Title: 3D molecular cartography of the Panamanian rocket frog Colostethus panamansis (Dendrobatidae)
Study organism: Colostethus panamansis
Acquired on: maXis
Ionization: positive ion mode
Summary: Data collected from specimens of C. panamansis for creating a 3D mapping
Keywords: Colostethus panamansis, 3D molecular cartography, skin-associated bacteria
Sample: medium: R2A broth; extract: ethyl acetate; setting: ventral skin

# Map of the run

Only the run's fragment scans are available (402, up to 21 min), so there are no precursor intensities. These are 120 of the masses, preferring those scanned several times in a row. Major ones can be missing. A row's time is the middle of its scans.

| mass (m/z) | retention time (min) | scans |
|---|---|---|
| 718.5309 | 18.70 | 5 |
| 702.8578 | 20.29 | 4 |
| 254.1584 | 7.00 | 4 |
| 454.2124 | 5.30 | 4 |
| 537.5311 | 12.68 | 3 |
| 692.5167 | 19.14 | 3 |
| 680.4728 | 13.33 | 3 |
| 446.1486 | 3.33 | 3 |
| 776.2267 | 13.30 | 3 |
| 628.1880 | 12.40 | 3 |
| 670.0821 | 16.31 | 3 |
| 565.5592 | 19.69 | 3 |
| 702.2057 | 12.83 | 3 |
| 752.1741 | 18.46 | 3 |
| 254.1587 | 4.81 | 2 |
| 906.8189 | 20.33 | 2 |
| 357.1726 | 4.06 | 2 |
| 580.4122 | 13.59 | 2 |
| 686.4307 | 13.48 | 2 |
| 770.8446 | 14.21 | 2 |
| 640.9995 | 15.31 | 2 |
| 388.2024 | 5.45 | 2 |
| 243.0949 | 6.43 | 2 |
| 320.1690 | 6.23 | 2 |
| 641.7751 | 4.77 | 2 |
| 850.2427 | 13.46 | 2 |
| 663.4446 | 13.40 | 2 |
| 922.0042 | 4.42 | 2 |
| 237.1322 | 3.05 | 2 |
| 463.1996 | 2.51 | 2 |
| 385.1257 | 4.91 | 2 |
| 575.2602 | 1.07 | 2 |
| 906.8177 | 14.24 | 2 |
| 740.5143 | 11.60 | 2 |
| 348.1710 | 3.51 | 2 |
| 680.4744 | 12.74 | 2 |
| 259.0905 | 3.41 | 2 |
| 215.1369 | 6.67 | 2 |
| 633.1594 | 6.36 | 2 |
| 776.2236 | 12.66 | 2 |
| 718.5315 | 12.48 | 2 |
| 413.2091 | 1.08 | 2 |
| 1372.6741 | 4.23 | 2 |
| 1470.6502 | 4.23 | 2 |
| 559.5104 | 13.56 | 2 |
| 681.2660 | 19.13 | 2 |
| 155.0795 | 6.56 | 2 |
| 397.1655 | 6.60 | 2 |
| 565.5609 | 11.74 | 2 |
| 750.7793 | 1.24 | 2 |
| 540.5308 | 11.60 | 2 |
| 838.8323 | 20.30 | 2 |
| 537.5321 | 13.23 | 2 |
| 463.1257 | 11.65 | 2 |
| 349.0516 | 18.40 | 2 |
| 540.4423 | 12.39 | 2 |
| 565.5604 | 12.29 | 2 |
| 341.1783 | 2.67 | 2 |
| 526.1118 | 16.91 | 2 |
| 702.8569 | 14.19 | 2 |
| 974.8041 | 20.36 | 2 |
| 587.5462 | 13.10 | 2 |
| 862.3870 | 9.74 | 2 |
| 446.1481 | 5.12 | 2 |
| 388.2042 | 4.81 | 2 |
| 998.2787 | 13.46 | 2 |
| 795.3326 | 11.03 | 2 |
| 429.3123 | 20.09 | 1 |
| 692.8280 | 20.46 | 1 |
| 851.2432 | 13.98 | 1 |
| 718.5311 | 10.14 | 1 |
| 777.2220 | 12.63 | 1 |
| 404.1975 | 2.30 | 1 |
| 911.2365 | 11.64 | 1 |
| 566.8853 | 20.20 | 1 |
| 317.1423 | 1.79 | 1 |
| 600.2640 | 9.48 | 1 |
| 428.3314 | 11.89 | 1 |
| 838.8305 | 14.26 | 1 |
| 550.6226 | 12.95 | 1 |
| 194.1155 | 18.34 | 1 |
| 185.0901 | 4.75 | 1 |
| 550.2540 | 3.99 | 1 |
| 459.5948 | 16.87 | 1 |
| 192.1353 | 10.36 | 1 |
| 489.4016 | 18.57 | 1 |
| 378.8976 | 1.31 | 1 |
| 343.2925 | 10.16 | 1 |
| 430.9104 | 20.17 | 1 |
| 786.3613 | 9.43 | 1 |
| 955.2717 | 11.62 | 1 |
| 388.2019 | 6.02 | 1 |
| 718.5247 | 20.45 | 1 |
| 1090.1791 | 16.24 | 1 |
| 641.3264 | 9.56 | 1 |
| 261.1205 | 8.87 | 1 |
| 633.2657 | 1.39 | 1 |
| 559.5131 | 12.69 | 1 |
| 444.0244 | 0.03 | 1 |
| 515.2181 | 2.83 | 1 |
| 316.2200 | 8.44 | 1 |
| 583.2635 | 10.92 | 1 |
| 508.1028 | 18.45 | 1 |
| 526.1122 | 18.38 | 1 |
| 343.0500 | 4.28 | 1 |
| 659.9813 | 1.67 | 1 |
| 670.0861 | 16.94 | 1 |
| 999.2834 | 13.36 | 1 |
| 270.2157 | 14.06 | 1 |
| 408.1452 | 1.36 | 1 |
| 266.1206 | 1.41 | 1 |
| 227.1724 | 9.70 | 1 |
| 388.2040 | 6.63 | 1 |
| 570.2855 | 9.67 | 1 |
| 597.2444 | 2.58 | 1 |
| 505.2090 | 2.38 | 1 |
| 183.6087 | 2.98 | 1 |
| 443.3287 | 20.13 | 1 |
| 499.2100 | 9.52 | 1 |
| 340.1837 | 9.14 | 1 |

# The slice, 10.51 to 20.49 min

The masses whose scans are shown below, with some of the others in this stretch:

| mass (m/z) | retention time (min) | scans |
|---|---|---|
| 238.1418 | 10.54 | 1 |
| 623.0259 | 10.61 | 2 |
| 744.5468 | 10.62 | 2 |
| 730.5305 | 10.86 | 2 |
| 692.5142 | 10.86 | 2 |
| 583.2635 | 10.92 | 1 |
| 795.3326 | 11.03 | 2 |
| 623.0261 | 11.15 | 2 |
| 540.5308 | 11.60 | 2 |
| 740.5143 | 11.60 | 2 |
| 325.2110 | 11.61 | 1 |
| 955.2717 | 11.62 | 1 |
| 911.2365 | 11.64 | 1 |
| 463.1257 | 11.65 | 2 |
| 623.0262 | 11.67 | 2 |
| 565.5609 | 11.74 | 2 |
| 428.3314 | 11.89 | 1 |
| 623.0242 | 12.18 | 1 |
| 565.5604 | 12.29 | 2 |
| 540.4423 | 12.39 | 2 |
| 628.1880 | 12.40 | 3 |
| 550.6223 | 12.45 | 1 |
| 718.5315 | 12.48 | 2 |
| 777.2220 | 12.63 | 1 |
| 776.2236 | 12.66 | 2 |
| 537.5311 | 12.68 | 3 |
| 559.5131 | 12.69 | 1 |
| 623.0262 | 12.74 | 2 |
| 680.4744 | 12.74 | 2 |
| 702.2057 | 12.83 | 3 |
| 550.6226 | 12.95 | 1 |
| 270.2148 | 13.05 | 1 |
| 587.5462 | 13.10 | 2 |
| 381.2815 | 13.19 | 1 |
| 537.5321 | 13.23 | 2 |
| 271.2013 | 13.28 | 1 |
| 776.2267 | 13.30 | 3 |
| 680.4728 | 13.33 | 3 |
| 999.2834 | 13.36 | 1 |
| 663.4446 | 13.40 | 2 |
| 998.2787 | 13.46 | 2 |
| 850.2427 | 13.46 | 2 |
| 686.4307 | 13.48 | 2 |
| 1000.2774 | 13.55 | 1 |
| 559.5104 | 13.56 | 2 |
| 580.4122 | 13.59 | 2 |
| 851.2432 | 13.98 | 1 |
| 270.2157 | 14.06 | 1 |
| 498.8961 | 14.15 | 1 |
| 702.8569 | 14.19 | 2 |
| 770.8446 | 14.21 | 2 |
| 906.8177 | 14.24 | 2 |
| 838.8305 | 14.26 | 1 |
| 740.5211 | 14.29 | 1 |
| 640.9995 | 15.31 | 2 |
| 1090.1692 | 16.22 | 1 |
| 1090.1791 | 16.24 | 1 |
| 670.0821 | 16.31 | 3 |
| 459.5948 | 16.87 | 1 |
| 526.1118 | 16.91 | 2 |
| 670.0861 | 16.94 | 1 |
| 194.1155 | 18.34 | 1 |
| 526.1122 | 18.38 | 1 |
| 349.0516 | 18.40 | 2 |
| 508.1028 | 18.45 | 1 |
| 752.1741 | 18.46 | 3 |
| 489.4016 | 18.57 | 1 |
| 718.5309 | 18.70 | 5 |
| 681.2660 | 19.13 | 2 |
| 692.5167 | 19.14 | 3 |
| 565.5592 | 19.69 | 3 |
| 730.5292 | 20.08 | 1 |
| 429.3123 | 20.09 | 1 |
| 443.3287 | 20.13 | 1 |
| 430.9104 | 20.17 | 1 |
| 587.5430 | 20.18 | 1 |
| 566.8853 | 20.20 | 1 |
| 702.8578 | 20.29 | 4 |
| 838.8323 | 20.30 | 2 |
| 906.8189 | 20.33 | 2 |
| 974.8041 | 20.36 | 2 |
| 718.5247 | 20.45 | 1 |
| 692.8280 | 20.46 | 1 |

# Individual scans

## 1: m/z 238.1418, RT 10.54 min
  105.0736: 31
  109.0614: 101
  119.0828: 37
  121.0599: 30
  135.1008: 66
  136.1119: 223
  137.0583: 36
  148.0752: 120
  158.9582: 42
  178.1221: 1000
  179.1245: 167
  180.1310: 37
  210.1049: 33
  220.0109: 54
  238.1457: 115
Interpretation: Likely formula C13H19NO3 ([M+H]+, ion C13H20NO3+). A better scan would help confirm this. Confidence 0.81.
Peaks: 135.1008 C6H15O3+ | 136.1119 C9H14N+ | 148.0752 C9H10NO+ | 178.1221 C11H16NO+ | 238.1457 C13H20NO3+ precursor

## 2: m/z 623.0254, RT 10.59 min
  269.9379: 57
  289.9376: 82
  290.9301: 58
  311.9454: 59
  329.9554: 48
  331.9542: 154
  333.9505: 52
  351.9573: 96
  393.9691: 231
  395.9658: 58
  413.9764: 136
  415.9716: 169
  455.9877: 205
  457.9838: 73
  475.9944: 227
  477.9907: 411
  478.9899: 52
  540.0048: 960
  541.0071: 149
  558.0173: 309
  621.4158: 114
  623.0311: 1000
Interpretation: Likely inorganic or metal-containing ion. Confidence 0.80.

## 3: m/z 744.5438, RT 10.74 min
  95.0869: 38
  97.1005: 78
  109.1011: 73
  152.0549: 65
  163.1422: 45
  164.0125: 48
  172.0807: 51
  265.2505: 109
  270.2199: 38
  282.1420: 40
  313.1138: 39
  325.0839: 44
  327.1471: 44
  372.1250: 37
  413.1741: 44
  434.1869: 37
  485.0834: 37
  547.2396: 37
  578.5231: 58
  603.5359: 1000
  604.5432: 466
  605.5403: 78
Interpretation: Small ions: 97.1005 C7H13+. Candidate ion formulas, none certain: C44H74NO8+ 0.27.

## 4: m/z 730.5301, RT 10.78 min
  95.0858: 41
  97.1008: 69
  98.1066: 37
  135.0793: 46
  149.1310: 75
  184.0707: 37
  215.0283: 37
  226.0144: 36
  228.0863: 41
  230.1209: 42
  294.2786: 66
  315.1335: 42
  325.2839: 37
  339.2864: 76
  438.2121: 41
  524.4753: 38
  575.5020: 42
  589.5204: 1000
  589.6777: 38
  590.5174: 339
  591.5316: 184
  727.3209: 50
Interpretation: Best ion formula, uncertain: C40H77NO8P+. Confidence 0.86. Class: Glycerophospholipids. A better scan would help confirm this.
Peaks: 95.0858 C7H11+ | 97.1008 C7H13+ | 135.0793 C9H11O+ | 149.1310 C11H17+ | 228.0863 C10H14NO5+ | 294.2786 C19H36NO+ | 339.2864 C21H39O3+ | 589.5204 C38H69O4+ | 590.5174 C37H68NO4+

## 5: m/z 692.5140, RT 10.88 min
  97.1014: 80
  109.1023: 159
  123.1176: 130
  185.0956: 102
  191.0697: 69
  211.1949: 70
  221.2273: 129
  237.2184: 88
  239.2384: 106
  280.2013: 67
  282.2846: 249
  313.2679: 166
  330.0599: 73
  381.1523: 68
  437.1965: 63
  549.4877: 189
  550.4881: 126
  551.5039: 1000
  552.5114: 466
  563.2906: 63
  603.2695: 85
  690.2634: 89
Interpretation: Small ions: 123.1176 C9H15+, 109.1023 C8H13+, 97.1014 C7H13+.

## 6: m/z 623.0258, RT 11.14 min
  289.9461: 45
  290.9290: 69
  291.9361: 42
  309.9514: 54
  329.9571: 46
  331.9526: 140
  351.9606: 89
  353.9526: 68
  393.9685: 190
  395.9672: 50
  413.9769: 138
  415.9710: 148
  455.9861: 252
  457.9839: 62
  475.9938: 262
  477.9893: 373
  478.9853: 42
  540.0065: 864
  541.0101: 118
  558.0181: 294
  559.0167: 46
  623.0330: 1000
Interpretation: Likely inorganic or metal-containing ion. Confidence 0.80.

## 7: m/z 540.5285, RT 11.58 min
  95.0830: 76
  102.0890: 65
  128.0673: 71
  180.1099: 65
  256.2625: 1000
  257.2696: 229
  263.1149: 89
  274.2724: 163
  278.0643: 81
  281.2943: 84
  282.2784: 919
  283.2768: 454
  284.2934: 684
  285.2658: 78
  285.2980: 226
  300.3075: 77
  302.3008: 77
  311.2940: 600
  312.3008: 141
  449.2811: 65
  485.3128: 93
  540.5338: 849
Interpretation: Best ion formula, uncertain: C34H70NO3+. A better scan would help confirm this. Confidence 0.87.
Peaks: 256.2625 C16H34NO+ | 274.2724 C16H36NO2+ | 282.2784 C18H36NO+ | 284.2934 C18H38NO+ | 311.2940 C20H39O2+ | 540.5338 C34H70NO3+ precursor

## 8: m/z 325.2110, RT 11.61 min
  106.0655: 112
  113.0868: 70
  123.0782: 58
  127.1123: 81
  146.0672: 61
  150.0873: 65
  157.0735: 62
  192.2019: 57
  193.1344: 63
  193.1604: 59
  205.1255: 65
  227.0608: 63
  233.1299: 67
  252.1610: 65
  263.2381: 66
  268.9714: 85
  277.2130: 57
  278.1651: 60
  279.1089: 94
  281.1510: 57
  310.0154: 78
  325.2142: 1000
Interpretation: Ion formula C20H30NaO2+; adduct and structure open. Another ion of the same compound would help confirm this.

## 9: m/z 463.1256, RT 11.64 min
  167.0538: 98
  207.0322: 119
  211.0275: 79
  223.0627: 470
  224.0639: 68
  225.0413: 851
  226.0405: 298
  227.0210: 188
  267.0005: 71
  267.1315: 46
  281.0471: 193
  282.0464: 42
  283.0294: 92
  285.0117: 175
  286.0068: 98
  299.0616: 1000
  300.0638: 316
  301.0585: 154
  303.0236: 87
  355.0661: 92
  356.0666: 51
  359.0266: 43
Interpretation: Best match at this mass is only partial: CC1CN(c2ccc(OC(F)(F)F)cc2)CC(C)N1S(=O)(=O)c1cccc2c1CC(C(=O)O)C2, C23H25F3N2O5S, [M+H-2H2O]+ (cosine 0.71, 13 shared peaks).

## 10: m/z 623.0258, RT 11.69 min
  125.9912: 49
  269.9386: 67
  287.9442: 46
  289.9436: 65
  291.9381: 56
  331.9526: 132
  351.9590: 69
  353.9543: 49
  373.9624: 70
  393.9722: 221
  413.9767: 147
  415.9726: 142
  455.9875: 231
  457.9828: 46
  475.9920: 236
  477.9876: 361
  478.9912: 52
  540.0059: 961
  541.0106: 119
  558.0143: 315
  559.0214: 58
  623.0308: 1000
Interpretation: Likely inorganic or metal-containing ion. Confidence 0.80.

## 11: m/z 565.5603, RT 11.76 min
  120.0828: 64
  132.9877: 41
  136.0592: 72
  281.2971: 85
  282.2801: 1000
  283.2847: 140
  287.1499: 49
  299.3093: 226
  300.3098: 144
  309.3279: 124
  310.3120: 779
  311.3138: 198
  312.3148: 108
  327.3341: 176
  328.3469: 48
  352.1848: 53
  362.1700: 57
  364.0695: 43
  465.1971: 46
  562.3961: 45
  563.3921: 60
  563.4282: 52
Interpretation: [M+H]+ of C36H72N2O2; a weak lead is N-[2-(hexadecanoylamino)ethyl]octadecanamide, CCCCCCCCCCCCCCCCCC(=O)NCCNC(=O)CCCCCCCCCCCCCCC or something close to it. A better scan would help confirm this. Confidence 0.62.
Peaks: 281.2971 C18H37N2+ | 282.2801 C18H36NO+ | 299.3093 C18H39N2O+ | 309.3279 C20H41N2+ | 310.3120 C20H40NO+ | 327.3341 C20H43N2O+

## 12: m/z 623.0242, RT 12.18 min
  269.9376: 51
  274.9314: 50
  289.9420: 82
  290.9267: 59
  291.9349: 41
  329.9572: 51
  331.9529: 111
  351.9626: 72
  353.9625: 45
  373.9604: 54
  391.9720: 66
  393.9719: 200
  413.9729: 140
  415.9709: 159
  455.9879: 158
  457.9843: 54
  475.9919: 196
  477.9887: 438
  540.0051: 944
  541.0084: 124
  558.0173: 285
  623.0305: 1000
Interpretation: Likely inorganic or metal-containing ion. Confidence 0.80.

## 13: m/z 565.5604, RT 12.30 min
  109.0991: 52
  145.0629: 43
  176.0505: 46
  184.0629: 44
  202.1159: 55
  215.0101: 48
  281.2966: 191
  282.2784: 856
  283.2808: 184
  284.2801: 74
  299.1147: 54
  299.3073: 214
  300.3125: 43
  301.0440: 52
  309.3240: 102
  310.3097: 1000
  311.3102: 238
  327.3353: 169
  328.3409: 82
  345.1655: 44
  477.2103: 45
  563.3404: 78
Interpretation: [M+H]+ of C36H72N2O2; a weak lead is N-[2-(hexadecanoylamino)ethyl]octadecanamide, CCCCCCCCCCCCCCCCCC(=O)NCCNC(=O)CCCCCCCCCCCCCCC or something close to it. A better scan would help confirm this. Confidence 0.63.
Peaks: 281.2966 C18H37N2+ | 282.2784 C18H36NO+ | 299.3073 C18H39N2O+ | 309.3240 C20H41N2+ | 310.3097 C20H40NO+ | 327.3353 C20H43N2O+

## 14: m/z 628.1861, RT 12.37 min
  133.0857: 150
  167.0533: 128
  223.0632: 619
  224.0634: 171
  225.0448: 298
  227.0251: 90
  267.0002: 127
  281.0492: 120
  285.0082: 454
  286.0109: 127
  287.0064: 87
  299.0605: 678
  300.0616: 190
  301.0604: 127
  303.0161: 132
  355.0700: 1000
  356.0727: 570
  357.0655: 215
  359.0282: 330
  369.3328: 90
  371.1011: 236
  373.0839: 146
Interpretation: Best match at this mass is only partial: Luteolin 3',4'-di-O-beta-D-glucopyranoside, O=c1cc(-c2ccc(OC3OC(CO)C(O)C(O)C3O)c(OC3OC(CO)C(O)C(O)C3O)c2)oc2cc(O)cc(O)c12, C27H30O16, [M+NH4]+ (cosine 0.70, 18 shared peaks).

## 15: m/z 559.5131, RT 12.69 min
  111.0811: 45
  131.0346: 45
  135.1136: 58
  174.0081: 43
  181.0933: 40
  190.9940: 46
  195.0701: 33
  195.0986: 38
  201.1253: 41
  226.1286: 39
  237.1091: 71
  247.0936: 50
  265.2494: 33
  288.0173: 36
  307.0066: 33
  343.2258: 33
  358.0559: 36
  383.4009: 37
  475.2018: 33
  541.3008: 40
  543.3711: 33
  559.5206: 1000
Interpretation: Ion formula C34H68N2NaO2+; adduct and structure open. Another ion of the same compound would help confirm this.

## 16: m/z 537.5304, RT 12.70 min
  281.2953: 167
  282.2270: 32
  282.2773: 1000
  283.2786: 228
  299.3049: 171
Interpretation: [M+H]+ of C34H68N2O2; a weak lead is N-[2-(hexadecanoylamino)ethyl]hexadecanamide, CCCCCCCCCCCCCCCC(=O)NCCNC(=O)CCCCCCCCCCCCCCC or something close to it. Confidence 0.65. Class: Fatty Acyls.
Peaks: 281.2953 C18H37N2+ | 282.2773 C18H36NO+ | 299.3049 C18H39N2O+

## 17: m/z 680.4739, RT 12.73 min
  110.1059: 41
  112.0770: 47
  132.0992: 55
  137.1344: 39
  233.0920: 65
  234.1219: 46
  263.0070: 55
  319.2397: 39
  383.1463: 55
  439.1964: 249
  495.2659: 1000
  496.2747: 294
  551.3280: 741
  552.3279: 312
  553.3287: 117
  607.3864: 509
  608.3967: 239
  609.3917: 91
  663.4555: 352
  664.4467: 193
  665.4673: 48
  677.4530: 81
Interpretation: Best ion formula, uncertain: C42H67NO4P+. Confidence 0.63.
Peaks: 233.0920 C10H18O4P+ | 495.2659 C30H40O4P+ | 551.3280 C34H48O4P+ | 552.3279 C33H47NO4P+ | 607.3864 C38H56O4P+ | 663.4555 C42H64O4P+ | 664.4467 C41H63NO4P+

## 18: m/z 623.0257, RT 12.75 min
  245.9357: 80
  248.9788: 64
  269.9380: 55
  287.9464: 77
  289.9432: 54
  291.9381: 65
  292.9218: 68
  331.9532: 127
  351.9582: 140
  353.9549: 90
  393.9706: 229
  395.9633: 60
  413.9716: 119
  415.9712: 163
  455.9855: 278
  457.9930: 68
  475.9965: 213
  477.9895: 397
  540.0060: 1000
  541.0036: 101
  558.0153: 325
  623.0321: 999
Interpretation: Likely inorganic or metal-containing ion. Confidence 0.80.

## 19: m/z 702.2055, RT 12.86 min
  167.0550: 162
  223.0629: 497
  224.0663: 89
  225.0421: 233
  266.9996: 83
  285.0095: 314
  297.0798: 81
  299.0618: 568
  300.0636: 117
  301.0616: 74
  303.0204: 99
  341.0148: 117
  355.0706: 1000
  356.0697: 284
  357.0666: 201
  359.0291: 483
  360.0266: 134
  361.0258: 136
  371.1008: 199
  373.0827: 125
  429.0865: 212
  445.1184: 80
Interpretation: Likely siloxane background ion. Confidence 0.95.

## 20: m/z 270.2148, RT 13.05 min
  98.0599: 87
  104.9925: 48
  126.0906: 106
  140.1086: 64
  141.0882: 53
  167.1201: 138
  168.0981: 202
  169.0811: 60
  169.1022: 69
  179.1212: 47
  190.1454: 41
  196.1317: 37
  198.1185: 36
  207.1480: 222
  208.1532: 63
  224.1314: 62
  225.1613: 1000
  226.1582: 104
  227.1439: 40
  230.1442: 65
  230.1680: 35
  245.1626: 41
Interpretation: Best ion formula, uncertain: C14H28N3O2+. A better scan would help confirm this. Confidence 0.82.
Peaks: 98.0599 C5H8NO+ | 126.0906 C7H12NO+ | 140.1086 C8H14NO+ | 207.1480 C12H19N2O+ | 225.1613 C12H21N2O2+

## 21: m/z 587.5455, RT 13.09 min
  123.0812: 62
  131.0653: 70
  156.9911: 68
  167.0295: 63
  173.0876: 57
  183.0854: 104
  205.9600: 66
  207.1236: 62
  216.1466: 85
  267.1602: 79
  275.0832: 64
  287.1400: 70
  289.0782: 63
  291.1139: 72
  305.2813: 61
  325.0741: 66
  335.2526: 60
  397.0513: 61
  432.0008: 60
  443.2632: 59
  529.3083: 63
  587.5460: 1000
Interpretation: Ion formula C36H72N2NaO2+; adduct and structure open. Another ion of the same compound would help confirm this.

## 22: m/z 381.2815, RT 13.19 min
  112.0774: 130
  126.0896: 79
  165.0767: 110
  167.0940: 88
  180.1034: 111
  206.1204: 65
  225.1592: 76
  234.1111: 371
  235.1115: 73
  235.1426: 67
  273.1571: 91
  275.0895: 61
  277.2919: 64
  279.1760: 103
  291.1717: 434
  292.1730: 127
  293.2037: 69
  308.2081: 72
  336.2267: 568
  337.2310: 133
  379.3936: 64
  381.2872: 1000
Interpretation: Best ion formula, uncertain: C20H37N4O3+. A better scan would help confirm this.

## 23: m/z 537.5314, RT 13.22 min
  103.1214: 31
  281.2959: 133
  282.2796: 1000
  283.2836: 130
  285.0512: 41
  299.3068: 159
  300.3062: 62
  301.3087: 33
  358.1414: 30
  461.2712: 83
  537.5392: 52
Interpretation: [M+H]+ of C34H68N2O2; a weak lead is N-[2-(hexadecanoylamino)ethyl]hexadecanamide, CCCCCCCCCCCCCCCC(=O)NCCNC(=O)CCCCCCCCCCCCCCC or something close to it. Confidence 0.63. Class: Fatty Acyls.
Peaks: 281.2959 C18H37N2+ | 282.2796 C18H36NO+ | 299.3068 C18H39N2O+ | 537.5392 C34H69N2O2+ precursor

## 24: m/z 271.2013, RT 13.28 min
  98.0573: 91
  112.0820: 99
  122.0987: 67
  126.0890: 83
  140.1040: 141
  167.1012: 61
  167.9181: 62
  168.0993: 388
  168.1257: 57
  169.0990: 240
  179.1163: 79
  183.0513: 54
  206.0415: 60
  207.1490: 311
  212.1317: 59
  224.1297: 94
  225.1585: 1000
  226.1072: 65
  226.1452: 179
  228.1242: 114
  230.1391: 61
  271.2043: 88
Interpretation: Neutral losses: C2H7N to 226.1452, C2H6O to 225.1585.

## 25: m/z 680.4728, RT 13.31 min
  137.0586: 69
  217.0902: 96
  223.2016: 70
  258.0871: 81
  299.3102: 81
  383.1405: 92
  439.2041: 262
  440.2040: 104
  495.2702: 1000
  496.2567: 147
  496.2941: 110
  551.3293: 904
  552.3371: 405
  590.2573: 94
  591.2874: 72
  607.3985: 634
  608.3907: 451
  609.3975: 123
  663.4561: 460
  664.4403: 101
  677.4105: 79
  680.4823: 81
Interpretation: Best ion formula, uncertain: C42H67NO4P+. A better scan would help confirm this. Confidence 0.65.
Peaks: 258.0871 C11H17NO4P+ | 383.1405 C22H24O4P+ | 439.2041 C26H32O4P+ | 495.2702 C30H40O4P+ | 496.2567 C29H39NO4P+ | 496.2941 C30H43NO3P+ | 551.3293 C34H48O4P+ | 608.3907 C37H55NO4P+ | 663.4561 C42H64O4P+ | 680.4823 C42H67NO4P+ precursor

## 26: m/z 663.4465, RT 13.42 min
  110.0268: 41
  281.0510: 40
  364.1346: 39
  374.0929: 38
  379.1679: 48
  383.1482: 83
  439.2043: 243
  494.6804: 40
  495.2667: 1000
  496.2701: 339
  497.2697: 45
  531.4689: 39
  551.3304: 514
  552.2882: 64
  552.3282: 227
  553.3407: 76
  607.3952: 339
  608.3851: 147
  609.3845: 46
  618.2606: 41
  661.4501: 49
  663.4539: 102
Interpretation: [M+H]+ of C42H63O4P, probably Tris(2,4-di-tert-butylphenyl)phosphate, CC(C)(C)c1ccc(OP(=O)(Oc2ccc(C(C)(C)C)cc2C(C)(C)C)Oc2ccc(C(C)(C)C)cc2C(C)(C)C)c(C(C)(C)C)c1. Confidence 0.80. Class: Organic phosphoric acids and derivatives.
Peaks: 439.2043 C26H32O4P+ | 495.2667 C30H40O4P+ | 551.3304 C34H48O4P+ | 553.3407 C34H50O4P+ | 607.3952 C38H56O4P+
Chance of each structure for C42H63O4P [M+H]+: Tris(2,4-di-tert-butylphenyl)phosphate, CC(C)(C)c1ccc(OP(=O)(Oc2ccc(C(C)(C)C)cc2C(C)(C)C)Oc2ccc(C(C)(C)C)cc2C(C)(C)C)c(C(C)(C)C)c1, p=0.80 | other, p=0.20

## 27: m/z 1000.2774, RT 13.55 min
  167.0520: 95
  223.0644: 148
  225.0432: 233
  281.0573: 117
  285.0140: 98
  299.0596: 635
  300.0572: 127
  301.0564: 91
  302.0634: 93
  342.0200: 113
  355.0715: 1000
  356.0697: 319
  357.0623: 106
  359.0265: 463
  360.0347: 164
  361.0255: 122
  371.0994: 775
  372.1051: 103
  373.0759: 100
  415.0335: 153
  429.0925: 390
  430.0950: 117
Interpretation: Likely siloxane background ion. Confidence 0.95.

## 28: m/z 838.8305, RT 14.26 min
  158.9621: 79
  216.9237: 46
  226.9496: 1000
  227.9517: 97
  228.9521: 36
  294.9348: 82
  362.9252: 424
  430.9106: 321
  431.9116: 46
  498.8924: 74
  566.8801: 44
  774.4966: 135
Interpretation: Likely salt cluster ion: C9H8O17F12P2Na7+. Confidence 0.76.

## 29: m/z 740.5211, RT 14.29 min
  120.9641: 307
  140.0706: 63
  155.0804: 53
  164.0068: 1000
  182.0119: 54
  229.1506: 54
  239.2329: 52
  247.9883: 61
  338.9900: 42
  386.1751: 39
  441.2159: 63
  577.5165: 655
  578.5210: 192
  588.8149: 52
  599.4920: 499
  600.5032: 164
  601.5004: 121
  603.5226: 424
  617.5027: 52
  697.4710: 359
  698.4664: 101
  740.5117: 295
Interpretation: Likely formula C39H76NO8P ([M+Na]+, ion C39H76NNaO8P+). Confidence 0.86. Class: Glycerophospholipids.
Peaks: 140.0706 C7H10NO2+ | 164.0068 C2H8NNaO4P+ | 697.4710 C37H71NaO8P+ | 698.4664 C36H70NNaO8P+ | 740.5117 C39H76NNaO8P+ precursor

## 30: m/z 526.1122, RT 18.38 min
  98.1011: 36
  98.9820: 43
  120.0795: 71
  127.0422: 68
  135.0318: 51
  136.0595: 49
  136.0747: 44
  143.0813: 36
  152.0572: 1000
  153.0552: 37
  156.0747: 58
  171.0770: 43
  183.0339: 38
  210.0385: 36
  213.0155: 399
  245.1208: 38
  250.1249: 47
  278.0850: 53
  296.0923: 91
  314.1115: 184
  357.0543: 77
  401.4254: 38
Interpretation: Best ion formula, uncertain: C16H25N5O13P+. A better scan would help confirm this. Confidence 0.73.
Peaks: 120.0795 C8H10N+ | 136.0595 C4H10NO4+

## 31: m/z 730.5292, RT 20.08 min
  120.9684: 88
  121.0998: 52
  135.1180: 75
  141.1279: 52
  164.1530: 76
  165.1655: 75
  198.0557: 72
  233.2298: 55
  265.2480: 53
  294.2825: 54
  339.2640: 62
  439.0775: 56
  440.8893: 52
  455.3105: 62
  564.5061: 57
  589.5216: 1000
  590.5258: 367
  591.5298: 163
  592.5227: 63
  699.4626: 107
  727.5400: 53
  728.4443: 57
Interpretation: Best ion formula, uncertain: C40H77NO8P+.
Peaks: 120.9684 C2H2O4P+ | 121.0998 C9H13+ | 135.1180 C10H15+ | 141.1279 C9H17O+ | 165.1655 C12H21+ | 198.0557 C12H8NO2+ | 294.2825 C19H36NO+ | 339.2640 C17H40O4P+ | 455.3105 C22H48O7P+ | 564.5061 C32H71NO4P+ | 589.5216 C38H69O4+

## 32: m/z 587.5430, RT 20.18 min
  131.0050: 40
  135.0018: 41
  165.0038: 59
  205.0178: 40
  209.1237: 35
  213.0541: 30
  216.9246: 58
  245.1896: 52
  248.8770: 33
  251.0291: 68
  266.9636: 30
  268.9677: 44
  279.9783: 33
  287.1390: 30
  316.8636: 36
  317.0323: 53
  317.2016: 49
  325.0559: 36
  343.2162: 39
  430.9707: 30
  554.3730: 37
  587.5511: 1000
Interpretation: Best ion formula, uncertain: C36H72N2NaO2+. Another ion of the same compound would help confirm this.

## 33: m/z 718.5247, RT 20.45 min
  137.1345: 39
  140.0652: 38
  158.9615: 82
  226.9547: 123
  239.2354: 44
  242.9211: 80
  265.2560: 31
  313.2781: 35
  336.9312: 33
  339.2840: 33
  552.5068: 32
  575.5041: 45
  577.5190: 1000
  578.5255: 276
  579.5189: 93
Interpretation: Best ion formula, uncertain: C39H75NO8P+. What was isolated is the M+2 isotope of that ion. Confidence 0.53.

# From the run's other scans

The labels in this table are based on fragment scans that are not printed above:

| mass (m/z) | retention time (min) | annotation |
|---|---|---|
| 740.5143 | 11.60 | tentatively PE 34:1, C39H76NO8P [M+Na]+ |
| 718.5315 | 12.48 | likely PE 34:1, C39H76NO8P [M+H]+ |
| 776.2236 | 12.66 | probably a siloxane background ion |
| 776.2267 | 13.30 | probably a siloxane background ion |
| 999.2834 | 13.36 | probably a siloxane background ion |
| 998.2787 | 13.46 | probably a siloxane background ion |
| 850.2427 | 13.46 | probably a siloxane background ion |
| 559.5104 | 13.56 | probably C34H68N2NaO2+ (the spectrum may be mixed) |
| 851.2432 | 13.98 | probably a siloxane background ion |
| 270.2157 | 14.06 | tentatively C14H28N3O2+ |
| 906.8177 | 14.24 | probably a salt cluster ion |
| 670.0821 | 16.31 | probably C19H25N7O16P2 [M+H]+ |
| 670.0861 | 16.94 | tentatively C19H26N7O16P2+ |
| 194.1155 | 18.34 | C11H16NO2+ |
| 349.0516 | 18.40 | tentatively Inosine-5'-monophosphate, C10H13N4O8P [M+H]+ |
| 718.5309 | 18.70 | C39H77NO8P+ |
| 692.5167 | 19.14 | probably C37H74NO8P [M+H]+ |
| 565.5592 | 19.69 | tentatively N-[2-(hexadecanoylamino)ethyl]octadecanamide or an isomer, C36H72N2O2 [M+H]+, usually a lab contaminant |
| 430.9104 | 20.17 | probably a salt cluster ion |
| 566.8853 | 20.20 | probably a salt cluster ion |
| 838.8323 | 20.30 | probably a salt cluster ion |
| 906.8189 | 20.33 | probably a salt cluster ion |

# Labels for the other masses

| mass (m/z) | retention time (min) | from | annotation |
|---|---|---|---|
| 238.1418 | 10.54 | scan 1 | probably C13H19NO3 [M+H]+ |
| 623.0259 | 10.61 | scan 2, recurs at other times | probably an inorganic or metal-containing ion (perhaps background, or a peak's tail) |
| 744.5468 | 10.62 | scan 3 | no label |
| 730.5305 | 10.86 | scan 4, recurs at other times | tentatively C40H77NO8P+ (perhaps background, or a peak's tail) |
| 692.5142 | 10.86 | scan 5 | no label |
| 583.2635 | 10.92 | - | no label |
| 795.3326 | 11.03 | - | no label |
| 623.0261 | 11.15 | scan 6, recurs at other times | probably an inorganic or metal-containing ion (perhaps background, or a peak's tail) |
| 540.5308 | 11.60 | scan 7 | tentatively C34H70NO3+ |
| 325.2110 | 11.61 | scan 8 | probably C20H30NaO2+ |
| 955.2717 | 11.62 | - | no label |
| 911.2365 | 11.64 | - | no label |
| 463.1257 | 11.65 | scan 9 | no label |
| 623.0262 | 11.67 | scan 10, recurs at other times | probably an inorganic or metal-containing ion (perhaps background, or a peak's tail) |
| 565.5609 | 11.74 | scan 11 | tentatively N-[2-(hexadecanoylamino)ethyl]octadecanamide or an isomer, C36H72N2O2 [M+H]+, usually a lab contaminant |
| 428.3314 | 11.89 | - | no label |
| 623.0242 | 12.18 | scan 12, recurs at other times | probably an inorganic or metal-containing ion (perhaps background, or a peak's tail) |
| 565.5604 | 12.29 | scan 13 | tentatively N-[2-(hexadecanoylamino)ethyl]octadecanamide or an isomer, C36H72N2O2 [M+H]+, usually a lab contaminant |
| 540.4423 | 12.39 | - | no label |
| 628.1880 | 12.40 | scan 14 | no label |
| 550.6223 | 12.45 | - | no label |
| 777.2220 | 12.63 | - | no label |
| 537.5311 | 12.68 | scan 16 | tentatively N-[2-(hexadecanoylamino)ethyl]hexadecanamide or an isomer, C34H68N2O2 [M+H]+, usually a lab contaminant |
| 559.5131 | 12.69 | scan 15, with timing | probably [M+Na]+ of the molecule that gives 537.5311 (tentatively N-[2-(hexadecanoylamino)ethyl]hexadecanamide or an isomer), usually a lab contaminant |
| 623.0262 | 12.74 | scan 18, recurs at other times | probably an inorganic or metal-containing ion (perhaps background, or a peak's tail) |
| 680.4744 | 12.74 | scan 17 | tentatively C42H67NO4P+ |
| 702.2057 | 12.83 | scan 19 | probably a siloxane background ion |
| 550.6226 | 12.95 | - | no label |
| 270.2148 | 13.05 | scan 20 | tentatively C14H28N3O2+ |
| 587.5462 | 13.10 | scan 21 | probably C36H72N2NaO2+ |
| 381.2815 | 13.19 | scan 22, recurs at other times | tentatively C20H37N4O3+ (perhaps background, or a peak's tail) |
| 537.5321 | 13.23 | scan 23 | tentatively N-[2-(hexadecanoylamino)ethyl]hexadecanamide or an isomer, C34H68N2O2 [M+H]+, usually a lab contaminant |
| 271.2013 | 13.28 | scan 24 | no label |
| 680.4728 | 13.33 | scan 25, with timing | probably [M+NH4]+ of the molecule that gives 663.4446 (likely Tris(2,4-di-tert-butylphenyl)phosphate), usually a lab contaminant |
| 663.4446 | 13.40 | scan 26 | likely Tris(2,4-di-tert-butylphenyl)phosphate, C42H63O4P [M+H]+, usually a lab contaminant |
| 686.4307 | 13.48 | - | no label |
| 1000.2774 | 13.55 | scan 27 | probably a siloxane background ion |
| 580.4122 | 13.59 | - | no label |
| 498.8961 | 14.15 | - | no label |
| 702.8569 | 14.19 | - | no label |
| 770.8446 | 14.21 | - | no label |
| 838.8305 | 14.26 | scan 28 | probably a salt cluster ion |
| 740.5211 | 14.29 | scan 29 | probably C39H76NO8P [M+Na]+ |
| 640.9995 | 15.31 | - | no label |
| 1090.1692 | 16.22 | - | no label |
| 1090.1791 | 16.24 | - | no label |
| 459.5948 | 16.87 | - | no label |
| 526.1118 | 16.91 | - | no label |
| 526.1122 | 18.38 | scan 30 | tentatively C16H25N5O13P+ |
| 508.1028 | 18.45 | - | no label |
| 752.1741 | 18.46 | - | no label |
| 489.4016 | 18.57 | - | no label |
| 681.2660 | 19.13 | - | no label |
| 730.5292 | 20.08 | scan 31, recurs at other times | tentatively C40H77NO8P+ (perhaps background, or a peak's tail) |
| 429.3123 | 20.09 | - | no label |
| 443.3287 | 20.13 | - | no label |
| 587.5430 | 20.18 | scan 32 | tentatively C36H72N2NaO2+ |
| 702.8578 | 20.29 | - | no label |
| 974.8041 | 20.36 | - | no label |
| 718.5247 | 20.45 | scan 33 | perhaps an isotope peak of C39H75NO8P+ |
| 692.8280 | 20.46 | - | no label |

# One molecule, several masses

- At 12.68 min, 2 masses probably come from one molecule, tentatively N-[2-(hexadecanoylamino)ethyl]hexadecanamide or an isomer (C34H68N2O2), usually a lab contaminant: 537.5311 [M+H]+ and 559.5131 [M+Na]+.
- At 13.40 min, 2 masses probably come from one molecule, likely Tris(2,4-di-tert-butylphenyl)phosphate (C42H63O4P), usually a lab contaminant: 663.4446 [M+H]+ and 680.4728 [M+NH4]+.